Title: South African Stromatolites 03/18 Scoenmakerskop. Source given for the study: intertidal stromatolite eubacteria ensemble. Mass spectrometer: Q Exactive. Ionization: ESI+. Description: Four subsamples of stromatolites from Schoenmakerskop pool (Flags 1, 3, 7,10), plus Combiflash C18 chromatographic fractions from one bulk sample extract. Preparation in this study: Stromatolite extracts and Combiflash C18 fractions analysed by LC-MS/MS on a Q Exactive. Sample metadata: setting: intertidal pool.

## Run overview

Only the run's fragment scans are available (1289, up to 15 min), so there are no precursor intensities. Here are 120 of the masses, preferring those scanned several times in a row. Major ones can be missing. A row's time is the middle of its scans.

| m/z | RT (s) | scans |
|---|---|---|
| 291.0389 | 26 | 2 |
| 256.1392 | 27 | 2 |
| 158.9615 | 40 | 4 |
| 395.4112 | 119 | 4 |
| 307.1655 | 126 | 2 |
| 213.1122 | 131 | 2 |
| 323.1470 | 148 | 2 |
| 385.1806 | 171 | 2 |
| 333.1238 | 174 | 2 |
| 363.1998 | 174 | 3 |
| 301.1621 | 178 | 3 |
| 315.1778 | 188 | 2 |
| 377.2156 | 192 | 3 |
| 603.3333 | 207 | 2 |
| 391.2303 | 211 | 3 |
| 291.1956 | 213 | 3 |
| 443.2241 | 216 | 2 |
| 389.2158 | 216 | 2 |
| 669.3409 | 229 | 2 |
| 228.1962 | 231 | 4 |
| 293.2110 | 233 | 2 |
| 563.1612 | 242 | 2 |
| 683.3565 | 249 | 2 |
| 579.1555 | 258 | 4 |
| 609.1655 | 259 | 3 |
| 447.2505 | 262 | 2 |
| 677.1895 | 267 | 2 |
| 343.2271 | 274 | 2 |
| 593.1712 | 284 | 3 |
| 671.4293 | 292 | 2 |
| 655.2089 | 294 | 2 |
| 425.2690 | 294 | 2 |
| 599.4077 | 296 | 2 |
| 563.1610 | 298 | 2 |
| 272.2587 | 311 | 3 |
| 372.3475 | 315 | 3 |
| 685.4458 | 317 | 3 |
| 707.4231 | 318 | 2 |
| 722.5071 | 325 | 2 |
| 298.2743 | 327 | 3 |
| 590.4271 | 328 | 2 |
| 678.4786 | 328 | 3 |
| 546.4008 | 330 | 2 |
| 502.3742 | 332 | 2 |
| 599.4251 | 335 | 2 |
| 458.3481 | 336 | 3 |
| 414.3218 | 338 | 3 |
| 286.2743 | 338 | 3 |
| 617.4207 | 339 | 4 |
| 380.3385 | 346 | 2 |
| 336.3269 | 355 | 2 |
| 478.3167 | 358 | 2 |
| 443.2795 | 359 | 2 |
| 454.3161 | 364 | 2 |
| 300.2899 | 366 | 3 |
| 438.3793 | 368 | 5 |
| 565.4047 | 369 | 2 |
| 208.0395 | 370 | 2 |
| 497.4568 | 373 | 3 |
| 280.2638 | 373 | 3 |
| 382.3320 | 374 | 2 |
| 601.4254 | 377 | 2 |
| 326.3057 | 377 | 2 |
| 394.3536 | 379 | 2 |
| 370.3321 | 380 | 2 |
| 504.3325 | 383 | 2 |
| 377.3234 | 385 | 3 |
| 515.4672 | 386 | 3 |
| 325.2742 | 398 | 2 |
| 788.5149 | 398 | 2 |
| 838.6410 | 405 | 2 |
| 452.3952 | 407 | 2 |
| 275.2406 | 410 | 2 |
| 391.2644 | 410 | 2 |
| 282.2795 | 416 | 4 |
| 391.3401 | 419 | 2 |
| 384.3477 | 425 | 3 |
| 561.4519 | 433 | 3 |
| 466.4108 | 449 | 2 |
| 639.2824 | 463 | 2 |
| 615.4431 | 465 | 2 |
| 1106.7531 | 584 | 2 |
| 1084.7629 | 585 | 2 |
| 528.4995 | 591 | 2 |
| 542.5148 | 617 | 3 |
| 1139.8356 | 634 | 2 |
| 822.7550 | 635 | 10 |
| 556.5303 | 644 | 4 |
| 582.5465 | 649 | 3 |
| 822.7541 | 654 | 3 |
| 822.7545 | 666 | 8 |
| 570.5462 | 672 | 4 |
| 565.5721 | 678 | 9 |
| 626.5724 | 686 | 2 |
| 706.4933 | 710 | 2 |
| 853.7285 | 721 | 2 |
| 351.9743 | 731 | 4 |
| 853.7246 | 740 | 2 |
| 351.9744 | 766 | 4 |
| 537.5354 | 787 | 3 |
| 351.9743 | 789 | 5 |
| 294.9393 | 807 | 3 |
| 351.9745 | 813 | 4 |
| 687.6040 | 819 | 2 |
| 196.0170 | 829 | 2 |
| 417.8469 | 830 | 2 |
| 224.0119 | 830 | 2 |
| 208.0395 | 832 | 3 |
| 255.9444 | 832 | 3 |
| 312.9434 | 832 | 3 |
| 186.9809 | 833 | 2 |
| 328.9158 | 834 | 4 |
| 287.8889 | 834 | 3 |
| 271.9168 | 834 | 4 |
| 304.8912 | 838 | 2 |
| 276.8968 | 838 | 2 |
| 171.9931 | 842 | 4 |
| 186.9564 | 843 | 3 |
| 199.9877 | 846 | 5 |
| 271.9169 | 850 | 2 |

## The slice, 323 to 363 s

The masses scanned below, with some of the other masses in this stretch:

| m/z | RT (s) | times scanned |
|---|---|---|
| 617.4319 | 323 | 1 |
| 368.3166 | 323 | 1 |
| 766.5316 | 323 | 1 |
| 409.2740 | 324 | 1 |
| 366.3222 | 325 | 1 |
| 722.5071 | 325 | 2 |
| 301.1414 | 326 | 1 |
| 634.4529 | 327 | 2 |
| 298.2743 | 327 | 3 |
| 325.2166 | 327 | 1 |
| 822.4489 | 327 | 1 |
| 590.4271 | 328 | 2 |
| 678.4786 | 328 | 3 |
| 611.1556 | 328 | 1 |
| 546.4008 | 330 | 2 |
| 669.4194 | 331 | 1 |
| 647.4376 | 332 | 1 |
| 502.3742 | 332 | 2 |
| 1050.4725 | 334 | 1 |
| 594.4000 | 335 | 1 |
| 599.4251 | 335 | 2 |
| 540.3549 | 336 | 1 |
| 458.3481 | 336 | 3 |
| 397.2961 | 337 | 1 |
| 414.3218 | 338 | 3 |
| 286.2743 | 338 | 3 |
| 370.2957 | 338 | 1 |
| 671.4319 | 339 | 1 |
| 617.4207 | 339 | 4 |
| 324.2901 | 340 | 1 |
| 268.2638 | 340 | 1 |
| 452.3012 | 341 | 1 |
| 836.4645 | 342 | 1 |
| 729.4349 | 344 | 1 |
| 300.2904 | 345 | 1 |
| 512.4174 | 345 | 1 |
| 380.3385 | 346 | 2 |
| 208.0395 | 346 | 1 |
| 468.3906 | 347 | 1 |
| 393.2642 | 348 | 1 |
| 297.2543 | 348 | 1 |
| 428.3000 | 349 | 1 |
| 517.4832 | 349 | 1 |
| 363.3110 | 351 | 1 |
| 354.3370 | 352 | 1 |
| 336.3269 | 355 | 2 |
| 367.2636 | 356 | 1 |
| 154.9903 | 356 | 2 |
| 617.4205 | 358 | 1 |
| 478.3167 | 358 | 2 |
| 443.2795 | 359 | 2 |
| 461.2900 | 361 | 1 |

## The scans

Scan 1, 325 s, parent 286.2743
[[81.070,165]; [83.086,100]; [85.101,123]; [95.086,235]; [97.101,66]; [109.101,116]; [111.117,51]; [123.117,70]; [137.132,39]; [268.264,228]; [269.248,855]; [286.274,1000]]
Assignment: Likely Pentadecanoyl Ethanolamide, CCCCCCCCCCCCCCC(=O)NCCO or a close isomer (C17H35NO2, [M+H]+). Class: Organonitrogen compounds.
Fragment ions:
81.070 C6H9+
83.086 C6H11+
85.101 C6H13+
95.086 C7H11+
97.101 C7H13+
109.101 C8H13+
111.117 C8H15+
123.117 C9H15+
137.132 C10H17+
268.264 C17H34NO+ (H2O lost)
269.248 C17H33O2+ (NH3 lost)
286.274 precursor
Possible structures for C17H35NO2 [M+H]+ (probability):
13% Pentadecanoyl Ethanolamide, CCCCCCCCCCCCCCC(=O)NCCO
87% none of these

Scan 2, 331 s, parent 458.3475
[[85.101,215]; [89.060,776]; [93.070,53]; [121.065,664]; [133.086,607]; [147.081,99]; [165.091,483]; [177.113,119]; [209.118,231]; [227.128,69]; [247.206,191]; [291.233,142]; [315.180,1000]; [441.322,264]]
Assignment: C25H48NO6+; most likely C25H44O6 as [M+NH4]+. No structure assigned. Class: Benzene and substituted derivatives.
Fragment ions:
85.101 C6H13+
93.070 C7H9+
121.065 C8H9O+
147.081 C10H11O+
165.091 C10H13O2+
209.118 C12H17O3+
227.128 C12H19O4+
247.206 C17H27O+
315.180 C16H27O6+
441.322 C25H45O6+ (NH3 lost)
Possible structures for C25H44O6 [M+NH4]+ (probability):
28% CCCCCCC(C)(C)c1ccc(OCCOCCOCCOCCOCCO)cc1
14% CCCCCCCCCc1ccc(OCCOCCOCCOCCOCCO)cc1
58% none of these

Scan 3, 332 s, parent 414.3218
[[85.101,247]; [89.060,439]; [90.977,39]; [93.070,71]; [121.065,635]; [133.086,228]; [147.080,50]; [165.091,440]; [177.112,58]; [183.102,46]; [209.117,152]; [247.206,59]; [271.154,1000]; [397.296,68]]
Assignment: C23H44NO5+; most likely C23H40O5 as [M+NH4]+. No structure assigned.
Fragment ions:
85.101 C6H13+
93.070 C7H9+
121.065 C8H9O+
147.080 C10H11O+
165.091 C10H13O2+
183.102 C10H15O3+
209.117 C12H17O3+
271.154 C14H23O5+
397.296 C23H41O5+ (NH3 lost)

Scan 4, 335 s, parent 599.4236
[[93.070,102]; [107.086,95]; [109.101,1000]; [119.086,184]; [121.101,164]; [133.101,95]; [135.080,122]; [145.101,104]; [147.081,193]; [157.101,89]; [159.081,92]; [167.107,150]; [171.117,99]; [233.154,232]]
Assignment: By mass alone: 171.117 C13H15+, 157.101 C12H13+, 145.101 C11H13+, 135.080 C9H11O+, 133.101 C10H13+, 121.101 C9H13+, 119.086 C9H11+, 109.101 C8H13+, 107.086 C8H11+, 93.070 C7H9+. Tentative formulas, best first: C37H60O4P+ 0.15.

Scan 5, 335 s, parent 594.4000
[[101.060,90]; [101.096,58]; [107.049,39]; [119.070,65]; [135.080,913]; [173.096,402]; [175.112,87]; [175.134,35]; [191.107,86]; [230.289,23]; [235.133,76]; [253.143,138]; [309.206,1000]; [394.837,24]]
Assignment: C33H56NO8+; most likely C33H52O8 as [M+NH4]+. No structure assigned. Class: Benzene and substituted derivatives.
Fragment ions:
101.060 C5H9O2+
101.096 C6H13O+
119.070 C5H11O3+
135.080 C9H11O+
173.096 C12H13O+
175.112 C12H15O+
191.107 C12H15O2+
235.133 C14H19O3+
253.143 C14H21O4+
309.206 C18H29O4+
Possible structures for C33H52O8 [M+NH4]+ (probability):
21% CCCCOCCOCC(O)COc1ccc(C(C)(C)c2ccc(OCC(O)COCCOCCCC)cc2)cc1 (in silico)
79% none of these

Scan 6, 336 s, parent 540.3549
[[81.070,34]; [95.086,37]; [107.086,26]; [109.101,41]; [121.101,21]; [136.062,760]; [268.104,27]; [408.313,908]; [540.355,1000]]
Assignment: [M+H]+ of C30H45N5O4; a weak lead is N6-Tuberculosinyladenosine, CC(=CCNc1ncnc2c1ncn2C1OC(CO)C(O)C1O)CCC1(C)C(C)CC=C2C1CCCC2(C)C or something close to it.
Fragment ions:
95.086 C7H11+
109.101 C8H13+
136.062 C5H6N5+
408.313 C25H38N5+
540.355 precursor
Possible structures (probability):
17% N6-Tuberculosinyladenosine, CC(=CCNc1ncnc2c1ncn2C1OC(CO)C(O)C1O)CCC1(C)C(C)CC=C2C1CCCC2(C)C as [M+H]+
3% CC(=CCNc1ncnc2c1ncn2C1OC(CO)C(O)C1O)CCC1(C)C(C)CCC2(C)C(C)=CCCC21 as [M+H]+ (in silico)
3% 1-tuberculosinyladenosine, CC(=CC[n+]1cnc2c(ncn2C2OC(CO)C(O)C2O)c1N)CCC1(C)C(C)CC=C2C1CCCC2(C)C as [M]+
77% none of these

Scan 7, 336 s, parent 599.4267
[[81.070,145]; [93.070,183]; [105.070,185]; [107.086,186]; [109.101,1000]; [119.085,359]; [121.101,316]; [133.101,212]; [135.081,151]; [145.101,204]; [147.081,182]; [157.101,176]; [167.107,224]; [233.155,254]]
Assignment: By mass alone: 157.101 C12H13+, 145.101 C11H13+, 135.081 C9H11O+, 133.101 C10H13+, 121.101 C9H13+, 119.085 C9H11+, 109.101 C8H13+, 107.086 C8H11+, 105.070 C8H9+, 93.070 C7H9+, 81.070 C6H9+.

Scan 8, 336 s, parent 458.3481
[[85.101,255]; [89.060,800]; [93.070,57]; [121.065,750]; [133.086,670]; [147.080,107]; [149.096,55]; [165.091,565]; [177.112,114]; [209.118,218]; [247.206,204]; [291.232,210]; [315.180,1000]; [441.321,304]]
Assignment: C25H48NO6+; most likely C25H44O6 as [M+NH4]+. No structure assigned. Class: Benzene and substituted derivatives.
Fragment ions:
85.101 C6H13+
93.070 C7H9+
121.065 C8H9O+
147.080 C10H11O+
149.096 C10H13O+
165.091 C10H13O2+
209.118 C12H17O3+
247.206 C17H27O+
315.180 C16H27O6+
441.321 C25H45O6+ (NH3 lost)
Possible structures for C25H44O6 [M+NH4]+ (probability):
28% CCCCCCC(C)(C)c1ccc(OCCOCCOCCOCCOCCO)cc1
14% CCCCCCCCCc1ccc(OCCOCCOCCOCCOCCO)cc1
58% none of these

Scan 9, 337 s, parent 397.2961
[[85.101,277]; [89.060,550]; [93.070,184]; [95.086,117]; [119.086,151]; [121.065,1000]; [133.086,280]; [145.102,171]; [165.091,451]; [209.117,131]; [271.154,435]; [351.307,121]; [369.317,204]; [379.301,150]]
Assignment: Appears at about the same time as scan 3, and the two masses fit one molecule, C23H40O5, as [M+NH4]+ there and [M+H]+ here. So this ion is probably C23H41O5+.
Fragment ions:
85.101 C6H13+
93.070 C7H9+
95.086 C7H11+
119.086 C9H11+
121.065 C8H9O+
145.102 C11H13+
165.091 C10H13O2+
209.117 C12H17O3+
271.154 C14H23O5+
Possible structures for C23H40O5 [M+H]+ (probability):
25% CCCCCCC(C)(C)c1ccc(OCCOCCOCCOCCO)cc1
19% nonoxynol 4, CCCCCCCCCc1ccc(OCCOCCOCCOCCO)cc1
56% none of these

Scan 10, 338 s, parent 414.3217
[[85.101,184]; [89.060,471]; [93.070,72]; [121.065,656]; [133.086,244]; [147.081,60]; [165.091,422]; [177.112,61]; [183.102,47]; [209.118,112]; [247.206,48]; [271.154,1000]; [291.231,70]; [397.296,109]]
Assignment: C23H44NO5+; most likely C23H40O5 as [M+NH4]+. No structure assigned.
Fragment ions:
85.101 C6H13+
93.070 C7H9+
121.065 C8H9O+
147.081 C10H11O+
165.091 C10H13O2+
183.102 C10H15O3+
209.118 C12H17O3+
271.154 C14H23O5+
397.296 C23H41O5+ (NH3 lost)

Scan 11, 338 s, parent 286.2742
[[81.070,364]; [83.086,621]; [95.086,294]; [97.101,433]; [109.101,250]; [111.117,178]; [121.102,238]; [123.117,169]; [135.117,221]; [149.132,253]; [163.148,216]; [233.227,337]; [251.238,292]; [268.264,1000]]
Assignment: The ion is C17H36NO2+. Class: Fatty Acyls.
Fragment ions:
81.070 C6H9+
83.086 C6H11+
95.086 C7H11+
97.101 C7H13+
109.101 C8H13+
111.117 C8H15+
121.102 C9H13+
123.117 C9H15+
135.117 C10H15+
149.132 C11H17+
233.227 C17H29+ (2 H2O + NH3 lost)
251.238 C17H31O+ (H2O + NH3 lost)
268.264 C17H34NO+ (H2O lost)

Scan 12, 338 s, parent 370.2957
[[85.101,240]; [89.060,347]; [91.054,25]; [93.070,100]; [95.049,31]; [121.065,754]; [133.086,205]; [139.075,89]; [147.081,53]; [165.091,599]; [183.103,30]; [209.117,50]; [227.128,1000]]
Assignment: C21H40NO4+; most likely C21H36O4 as [M+NH4]+. No structure assigned. Class: Phenol ethers.
Fragment ions:
85.101 C6H13+
93.070 C7H9+
121.065 C8H9O+
139.075 C8H11O2+
147.081 C10H11O+
165.091 C10H13O2+
227.128 C12H19O4+
Possible structures for C21H36O4 [M+NH4]+ (probability):
29% CCCCCCC(C)(C)c1ccc(OCCOCCOCCO)cc1
71% none of these

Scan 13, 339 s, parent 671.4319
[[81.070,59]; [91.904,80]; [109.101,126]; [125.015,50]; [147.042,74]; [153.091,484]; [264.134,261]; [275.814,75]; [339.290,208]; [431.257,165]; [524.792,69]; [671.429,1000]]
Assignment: By mass alone: 109.101 C8H13+, 81.070 C6H9+.

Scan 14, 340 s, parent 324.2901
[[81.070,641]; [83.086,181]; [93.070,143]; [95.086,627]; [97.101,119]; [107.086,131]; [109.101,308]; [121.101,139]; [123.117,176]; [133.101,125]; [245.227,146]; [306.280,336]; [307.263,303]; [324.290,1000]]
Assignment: C20H38NO2+; most likely C20H37NO2 as [M+H]+. No structure assigned.
Fragment ions:
81.070 C6H9+
83.086 C6H11+
93.070 C7H9+
95.086 C7H11+
97.101 C7H13+
107.086 C8H11+
109.101 C8H13+
121.101 C9H13+
123.117 C9H15+
133.101 C10H13+
245.227 C18H29+
306.280 C20H36NO+ (H2O lost)
307.263 C20H35O2+ (NH3 lost)
324.290 precursor

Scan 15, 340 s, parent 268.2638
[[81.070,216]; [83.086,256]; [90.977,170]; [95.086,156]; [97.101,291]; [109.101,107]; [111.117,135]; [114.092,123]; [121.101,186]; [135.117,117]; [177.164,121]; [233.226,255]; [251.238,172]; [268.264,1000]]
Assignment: This mass peaks at the same time as that of scan 1, and together they fit one molecule, C17H35NO2, as [M+H]+ there and [M+H-H2O]+ here. So this ion is probably C17H34NO+.
Fragment ions:
81.070 C6H9+
83.086 C6H11+
95.086 C7H11+
97.101 C7H13+
109.101 C8H13+
111.117 C8H15+
114.092 C6H12NO+
121.101 C9H13+
135.117 C10H15+
233.226 C17H29+ (H2O + NH3 lost)
251.238 C17H31O+ (NH3 lost)
268.264 precursor

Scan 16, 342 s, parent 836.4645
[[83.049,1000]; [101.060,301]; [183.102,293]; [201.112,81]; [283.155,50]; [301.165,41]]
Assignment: By mass alone: 101.060 C5H9O2+, 83.049 C5H7O+.

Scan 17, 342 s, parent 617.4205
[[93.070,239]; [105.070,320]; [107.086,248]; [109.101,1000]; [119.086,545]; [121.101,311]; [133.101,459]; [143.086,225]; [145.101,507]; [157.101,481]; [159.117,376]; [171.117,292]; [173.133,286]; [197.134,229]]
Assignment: C40H57O5+; most likely C40H56O5 as [M+H]+. No structure assigned. Class: Prenol lipids.
Fragment ions:
93.070 C7H9+
105.070 C8H9+
107.086 C8H11+
109.101 C8H13+
119.086 C9H11+
121.101 C9H13+
133.101 C10H13+
143.086 C11H11+
145.101 C11H13+
157.101 C12H13+
159.117 C12H15+
171.117 C13H15+
173.133 C13H17+
197.134 C15H17+

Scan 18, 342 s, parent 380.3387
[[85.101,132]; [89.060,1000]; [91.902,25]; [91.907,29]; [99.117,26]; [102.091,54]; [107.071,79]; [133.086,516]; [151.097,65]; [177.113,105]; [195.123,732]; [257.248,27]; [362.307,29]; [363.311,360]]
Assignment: Likely 3,6,9,12-Tetraoxatetracosan-1-ol, CCCCCCCCCCCCOCCOCCOCCOCCO or a close isomer (C20H42O5, [M+NH4]+). Class: Organooxygen compounds.
Fragment ions:
85.101 C6H13+
107.071 C4H11O3+
151.097 C6H15O4+
195.123 C8H19O5+
363.311 C20H43O5+ (NH3 lost)

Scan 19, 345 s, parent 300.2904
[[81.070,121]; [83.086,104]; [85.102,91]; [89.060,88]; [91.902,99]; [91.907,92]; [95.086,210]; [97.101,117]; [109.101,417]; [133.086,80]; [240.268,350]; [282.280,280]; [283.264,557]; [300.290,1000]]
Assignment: Likely Palmitoylethanolamide, CCCCCCCCCCCCCCCC(=O)NCCO or a close isomer (C18H37NO2, [M+H]+). Class: Organonitrogen compounds.
Fragment ions:
81.070 C6H9+
83.086 C6H11+
85.102 C6H13+
95.086 C7H11+
97.101 C7H13+
109.101 C8H13+
240.268 C16H34N+ (C2H4O2 lost)
282.280 C18H36NO+ (H2O lost)
283.264 C18H35O2+ (NH3 lost)
300.290 precursor

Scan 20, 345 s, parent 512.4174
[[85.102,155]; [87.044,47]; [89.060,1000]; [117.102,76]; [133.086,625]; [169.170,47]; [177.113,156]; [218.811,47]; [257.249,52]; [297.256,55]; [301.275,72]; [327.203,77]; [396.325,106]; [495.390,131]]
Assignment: [M+NH4]+ of C26H54O8; a weak lead is Dodecylheptaglycol, CCCCCCCCCCCCOCCOCCOCCOCCOCCOCCOCCO or something close to it. Class: Organooxygen compounds.
Fragment ions:
85.102 C6H13+
87.044 C4H7O2+
89.060 C4H9O2+
133.086 C6H13O3+
177.113 C8H17O4+
257.249 C16H33O2+
327.203 C14H31O8+
495.390 C26H55O8+ (NH3 lost)

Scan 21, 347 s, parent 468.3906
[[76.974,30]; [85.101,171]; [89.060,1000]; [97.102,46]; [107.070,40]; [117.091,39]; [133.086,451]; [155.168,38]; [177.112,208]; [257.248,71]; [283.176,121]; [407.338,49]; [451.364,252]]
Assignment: C24H54NO7+; most likely C24H50O7 as [M+NH4]+. No structure assigned. Class: Organooxygen compounds.
Fragment ions:
85.101 C6H13+
97.102 C7H13+
107.070 C4H11O3+
257.248 C16H33O2+
283.176 C12H27O7+
407.338 C22H47O6+ (C2H7NO lost)
451.364 C24H51O7+ (NH3 lost)
Possible structures for C24H50O7 [M+NH4]+ (probability):
38% Hexaethylene glycol monododecyl ether, CCCCCCCCCCCCOCCOCCOCCOCCOCCOCCO
5% CCCCCCCCCCC(C)OCCOCCOCCOCCOCCOCCO (in silico)
57% none of these

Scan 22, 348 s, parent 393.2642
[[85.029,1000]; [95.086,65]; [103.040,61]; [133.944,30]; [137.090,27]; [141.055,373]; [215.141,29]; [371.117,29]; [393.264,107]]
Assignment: Best ion formula, uncertain: C23H37O5+.
Fragment ions:
85.029 C4H5O2+
95.086 C7H11+
103.040 C4H7O3+
141.055 C7H9O3+
393.264 precursor

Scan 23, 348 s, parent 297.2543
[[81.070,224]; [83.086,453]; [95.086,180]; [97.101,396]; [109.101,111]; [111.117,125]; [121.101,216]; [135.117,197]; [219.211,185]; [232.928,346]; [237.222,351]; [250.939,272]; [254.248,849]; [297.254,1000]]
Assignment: Neutral losses: HNCO to 254.248. By mass alone: 135.117 C10H15+, 121.101 C9H13+, 111.117 C8H15+, 109.101 C8H13+, 97.101 C7H13+, 95.086 C7H11+, 83.086 C6H11+, 81.070 C6H9+. Tentative formulas, best first: C17H33N2O2+ 0.33.

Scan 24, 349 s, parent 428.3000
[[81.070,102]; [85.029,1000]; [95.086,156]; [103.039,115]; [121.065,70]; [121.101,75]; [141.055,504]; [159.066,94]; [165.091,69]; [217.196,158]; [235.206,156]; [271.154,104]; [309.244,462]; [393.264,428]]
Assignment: Best ion formula, uncertain: C23H42NO6+.
Fragment ions:
81.070 C6H9+
85.029 C4H5O2+
95.086 C7H11+
103.039 C4H7O3+
121.065 C8H9O+
121.101 C9H13+
141.055 C7H9O3+
159.066 C7H11O4+
165.091 C10H13O2+
217.196 C16H25+
235.206 C16H27O+
271.154 C14H23O5+
309.244 C19H33O3+
393.264 C23H37O5+ (H2O + NH3 lost)

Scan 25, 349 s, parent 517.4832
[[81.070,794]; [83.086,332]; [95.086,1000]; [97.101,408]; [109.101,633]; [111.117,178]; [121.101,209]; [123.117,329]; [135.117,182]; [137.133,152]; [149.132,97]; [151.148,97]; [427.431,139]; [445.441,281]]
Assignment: C31H65O5+; most likely C31H64O5 as [M+H]+. No structure assigned. Class: Fatty Acyls.
Fragment ions:
81.070 C6H9+
83.086 C6H11+
95.086 C7H11+
97.101 C7H13+
109.101 C8H13+
111.117 C8H15+
121.101 C9H13+
123.117 C9H15+
135.117 C10H15+
137.133 C10H17+
149.132 C11H17+
151.148 C11H19+
427.431 C31H55+
445.441 C31H57O+

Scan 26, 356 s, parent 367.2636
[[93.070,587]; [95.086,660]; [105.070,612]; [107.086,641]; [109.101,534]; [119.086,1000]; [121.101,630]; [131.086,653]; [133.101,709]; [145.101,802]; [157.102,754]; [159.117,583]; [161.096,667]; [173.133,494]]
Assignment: The ion is C25H35O2+. Class: Prenol lipids.
Fragment ions:
93.070 C7H9+
95.086 C7H11+
105.070 C8H9+
107.086 C8H11+
109.101 C8H13+
119.086 C9H11+
121.101 C9H13+
131.086 C10H11+
133.101 C10H13+
145.101 C11H13+
157.102 C12H13+
159.117 C12H15+
161.096 C11H13O+
173.133 C13H17+
Possible structures (probability):
19% CC(C=O)=CC=CC=C(C)C=CC=C(C)C=CC1C(C)=CC(O)CC1(C)C as [M+H]+
8% CC(C=O)=CC=CC=C(C)C=CC=C(C)C=CC1(O)C(C)(C)CCCC1(C)O as [M+H-H2O]+
73% none of these

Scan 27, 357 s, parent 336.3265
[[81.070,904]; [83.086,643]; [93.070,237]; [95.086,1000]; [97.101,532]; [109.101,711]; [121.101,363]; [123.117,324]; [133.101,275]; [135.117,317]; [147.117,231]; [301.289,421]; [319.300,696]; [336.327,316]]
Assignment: C22H42NO+; most likely C22H41NO as [M+H]+. No structure assigned.
Fragment ions:
81.070 C6H9+
83.086 C6H11+
93.070 C7H9+
95.086 C7H11+
97.101 C7H13+
109.101 C8H13+
121.101 C9H13+
123.117 C9H15+
133.101 C10H13+
135.117 C10H15+
147.117 C11H15+
301.289 C22H37+ (H2O + NH3 lost)
319.300 C22H39O+ (NH3 lost)
336.327 precursor

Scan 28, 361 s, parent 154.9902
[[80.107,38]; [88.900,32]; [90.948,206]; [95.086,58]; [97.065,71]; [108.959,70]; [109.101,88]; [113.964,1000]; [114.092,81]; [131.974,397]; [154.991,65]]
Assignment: Reads as iron adduct ion (FeC4H7N2O+).

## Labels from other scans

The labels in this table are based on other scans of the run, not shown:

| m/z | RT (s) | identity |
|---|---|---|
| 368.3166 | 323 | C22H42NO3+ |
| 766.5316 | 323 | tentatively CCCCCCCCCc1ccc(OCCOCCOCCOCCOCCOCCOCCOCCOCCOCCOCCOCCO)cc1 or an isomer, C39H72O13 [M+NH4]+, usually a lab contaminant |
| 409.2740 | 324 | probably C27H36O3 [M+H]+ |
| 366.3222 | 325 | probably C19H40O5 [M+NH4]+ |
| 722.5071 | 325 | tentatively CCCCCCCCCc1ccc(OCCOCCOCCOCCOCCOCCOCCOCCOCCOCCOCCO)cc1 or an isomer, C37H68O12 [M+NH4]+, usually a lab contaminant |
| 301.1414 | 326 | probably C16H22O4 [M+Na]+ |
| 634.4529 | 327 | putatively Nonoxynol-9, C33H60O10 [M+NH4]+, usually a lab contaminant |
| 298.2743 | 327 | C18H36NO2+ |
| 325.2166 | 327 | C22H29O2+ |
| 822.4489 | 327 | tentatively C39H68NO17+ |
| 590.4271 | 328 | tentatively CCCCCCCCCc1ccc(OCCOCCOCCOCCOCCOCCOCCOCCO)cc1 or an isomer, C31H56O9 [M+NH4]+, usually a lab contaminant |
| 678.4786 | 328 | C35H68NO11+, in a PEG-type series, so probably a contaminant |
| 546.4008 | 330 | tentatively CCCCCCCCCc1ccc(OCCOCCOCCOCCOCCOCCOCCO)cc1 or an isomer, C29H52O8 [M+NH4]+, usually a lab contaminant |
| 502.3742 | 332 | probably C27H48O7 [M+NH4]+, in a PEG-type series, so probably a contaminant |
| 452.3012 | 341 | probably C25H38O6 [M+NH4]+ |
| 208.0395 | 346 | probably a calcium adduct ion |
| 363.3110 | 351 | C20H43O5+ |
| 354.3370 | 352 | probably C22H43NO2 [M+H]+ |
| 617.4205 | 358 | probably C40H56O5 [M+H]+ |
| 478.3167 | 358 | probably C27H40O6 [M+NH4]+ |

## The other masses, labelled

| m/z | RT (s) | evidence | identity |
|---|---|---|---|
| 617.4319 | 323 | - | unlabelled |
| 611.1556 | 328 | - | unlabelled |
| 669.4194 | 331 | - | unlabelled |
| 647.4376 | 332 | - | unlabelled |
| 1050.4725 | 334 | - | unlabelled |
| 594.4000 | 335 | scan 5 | probably C33H52O8 [M+NH4]+ |
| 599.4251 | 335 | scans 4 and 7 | unlabelled |
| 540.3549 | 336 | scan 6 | tentatively N6-Tuberculosinyladenosine or an isomer, C30H45N5O4 [M+H]+ |
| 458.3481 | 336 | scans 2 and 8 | probably C25H44O6 [M+NH4]+, in a PEG-type series, so probably a contaminant |
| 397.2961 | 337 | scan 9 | probably C23H40O5 [M+H]+ |
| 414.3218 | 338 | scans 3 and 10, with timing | probably [M+NH4]+ of the molecule that gives 397.2961 (C23H40O5) |
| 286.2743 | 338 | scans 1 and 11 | likely Pentadecanoyl Ethanolamide or an isomer, C17H35NO2 [M+H]+ |
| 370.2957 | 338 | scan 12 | probably C21H36O4 [M+NH4]+, in a PEG-type series, so probably a contaminant |
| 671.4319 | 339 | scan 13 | unlabelled |
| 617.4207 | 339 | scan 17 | probably C40H56O5 [M+H]+ |
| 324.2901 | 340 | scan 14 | probably C20H37NO2 [M+H]+ |
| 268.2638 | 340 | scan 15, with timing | probably [M+H-H2O]+ of the molecule that gives 286.2743 (likely Pentadecanoyl Ethanolamide or an isomer) |
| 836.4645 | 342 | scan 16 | unlabelled |
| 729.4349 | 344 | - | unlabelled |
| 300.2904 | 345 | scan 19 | likely Palmitoylethanolamide or an isomer, C18H37NO2 [M+H]+ |
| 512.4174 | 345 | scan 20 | tentatively Dodecylheptaglycol or an isomer, C26H54O8 [M+NH4]+, usually a lab contaminant |
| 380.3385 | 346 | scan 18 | likely 3,6,9,12-Tetraoxatetracosan-1-ol or an isomer, C20H42O5 [M+NH4]+, usually a lab contaminant |
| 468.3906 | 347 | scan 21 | probably C24H50O7 [M+NH4]+ |
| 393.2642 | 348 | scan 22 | tentatively C23H37O5+ |
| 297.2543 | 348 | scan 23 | unlabelled |
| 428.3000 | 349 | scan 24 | tentatively C23H42NO6+ |
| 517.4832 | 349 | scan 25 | probably C31H64O5 [M+H]+ |
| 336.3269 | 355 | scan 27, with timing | probably [M+H-H2O]+ of the molecule that gives 354.3370 (C22H43NO2) |
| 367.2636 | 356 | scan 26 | C25H35O2+ |
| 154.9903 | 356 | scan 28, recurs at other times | probably an iron adduct ion (perhaps background, or a peak's tail) |
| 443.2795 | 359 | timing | probably [M+H-H2O]+ of the molecule that gives 478.3167 (C27H40O6) |
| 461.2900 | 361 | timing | probably [M+H]+ of the molecule that gives 478.3167 (C27H40O6) |

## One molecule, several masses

- At 337 s, 2 masses probably come from one molecule, C23H40O5: 397.2961 [M+H]+ and 414.3218 [M+NH4]+.
- At 338 s, 2 masses probably come from one molecule, likely Pentadecanoyl Ethanolamide or an isomer (C17H35NO2): 286.2743 [M+H]+ and 268.2638 [M+H-H2O]+.
- At 352 s, 2 masses probably come from one molecule, C22H43NO2: 354.3370 [M+H]+ and 336.3269 [M+H-H2O]+.
- At 358 s, 3 masses probably come from one molecule, C27H40O6: 478.3167 [M+NH4]+, 461.2900 [M+H]+ and 443.2795 [M+H-H2O]+.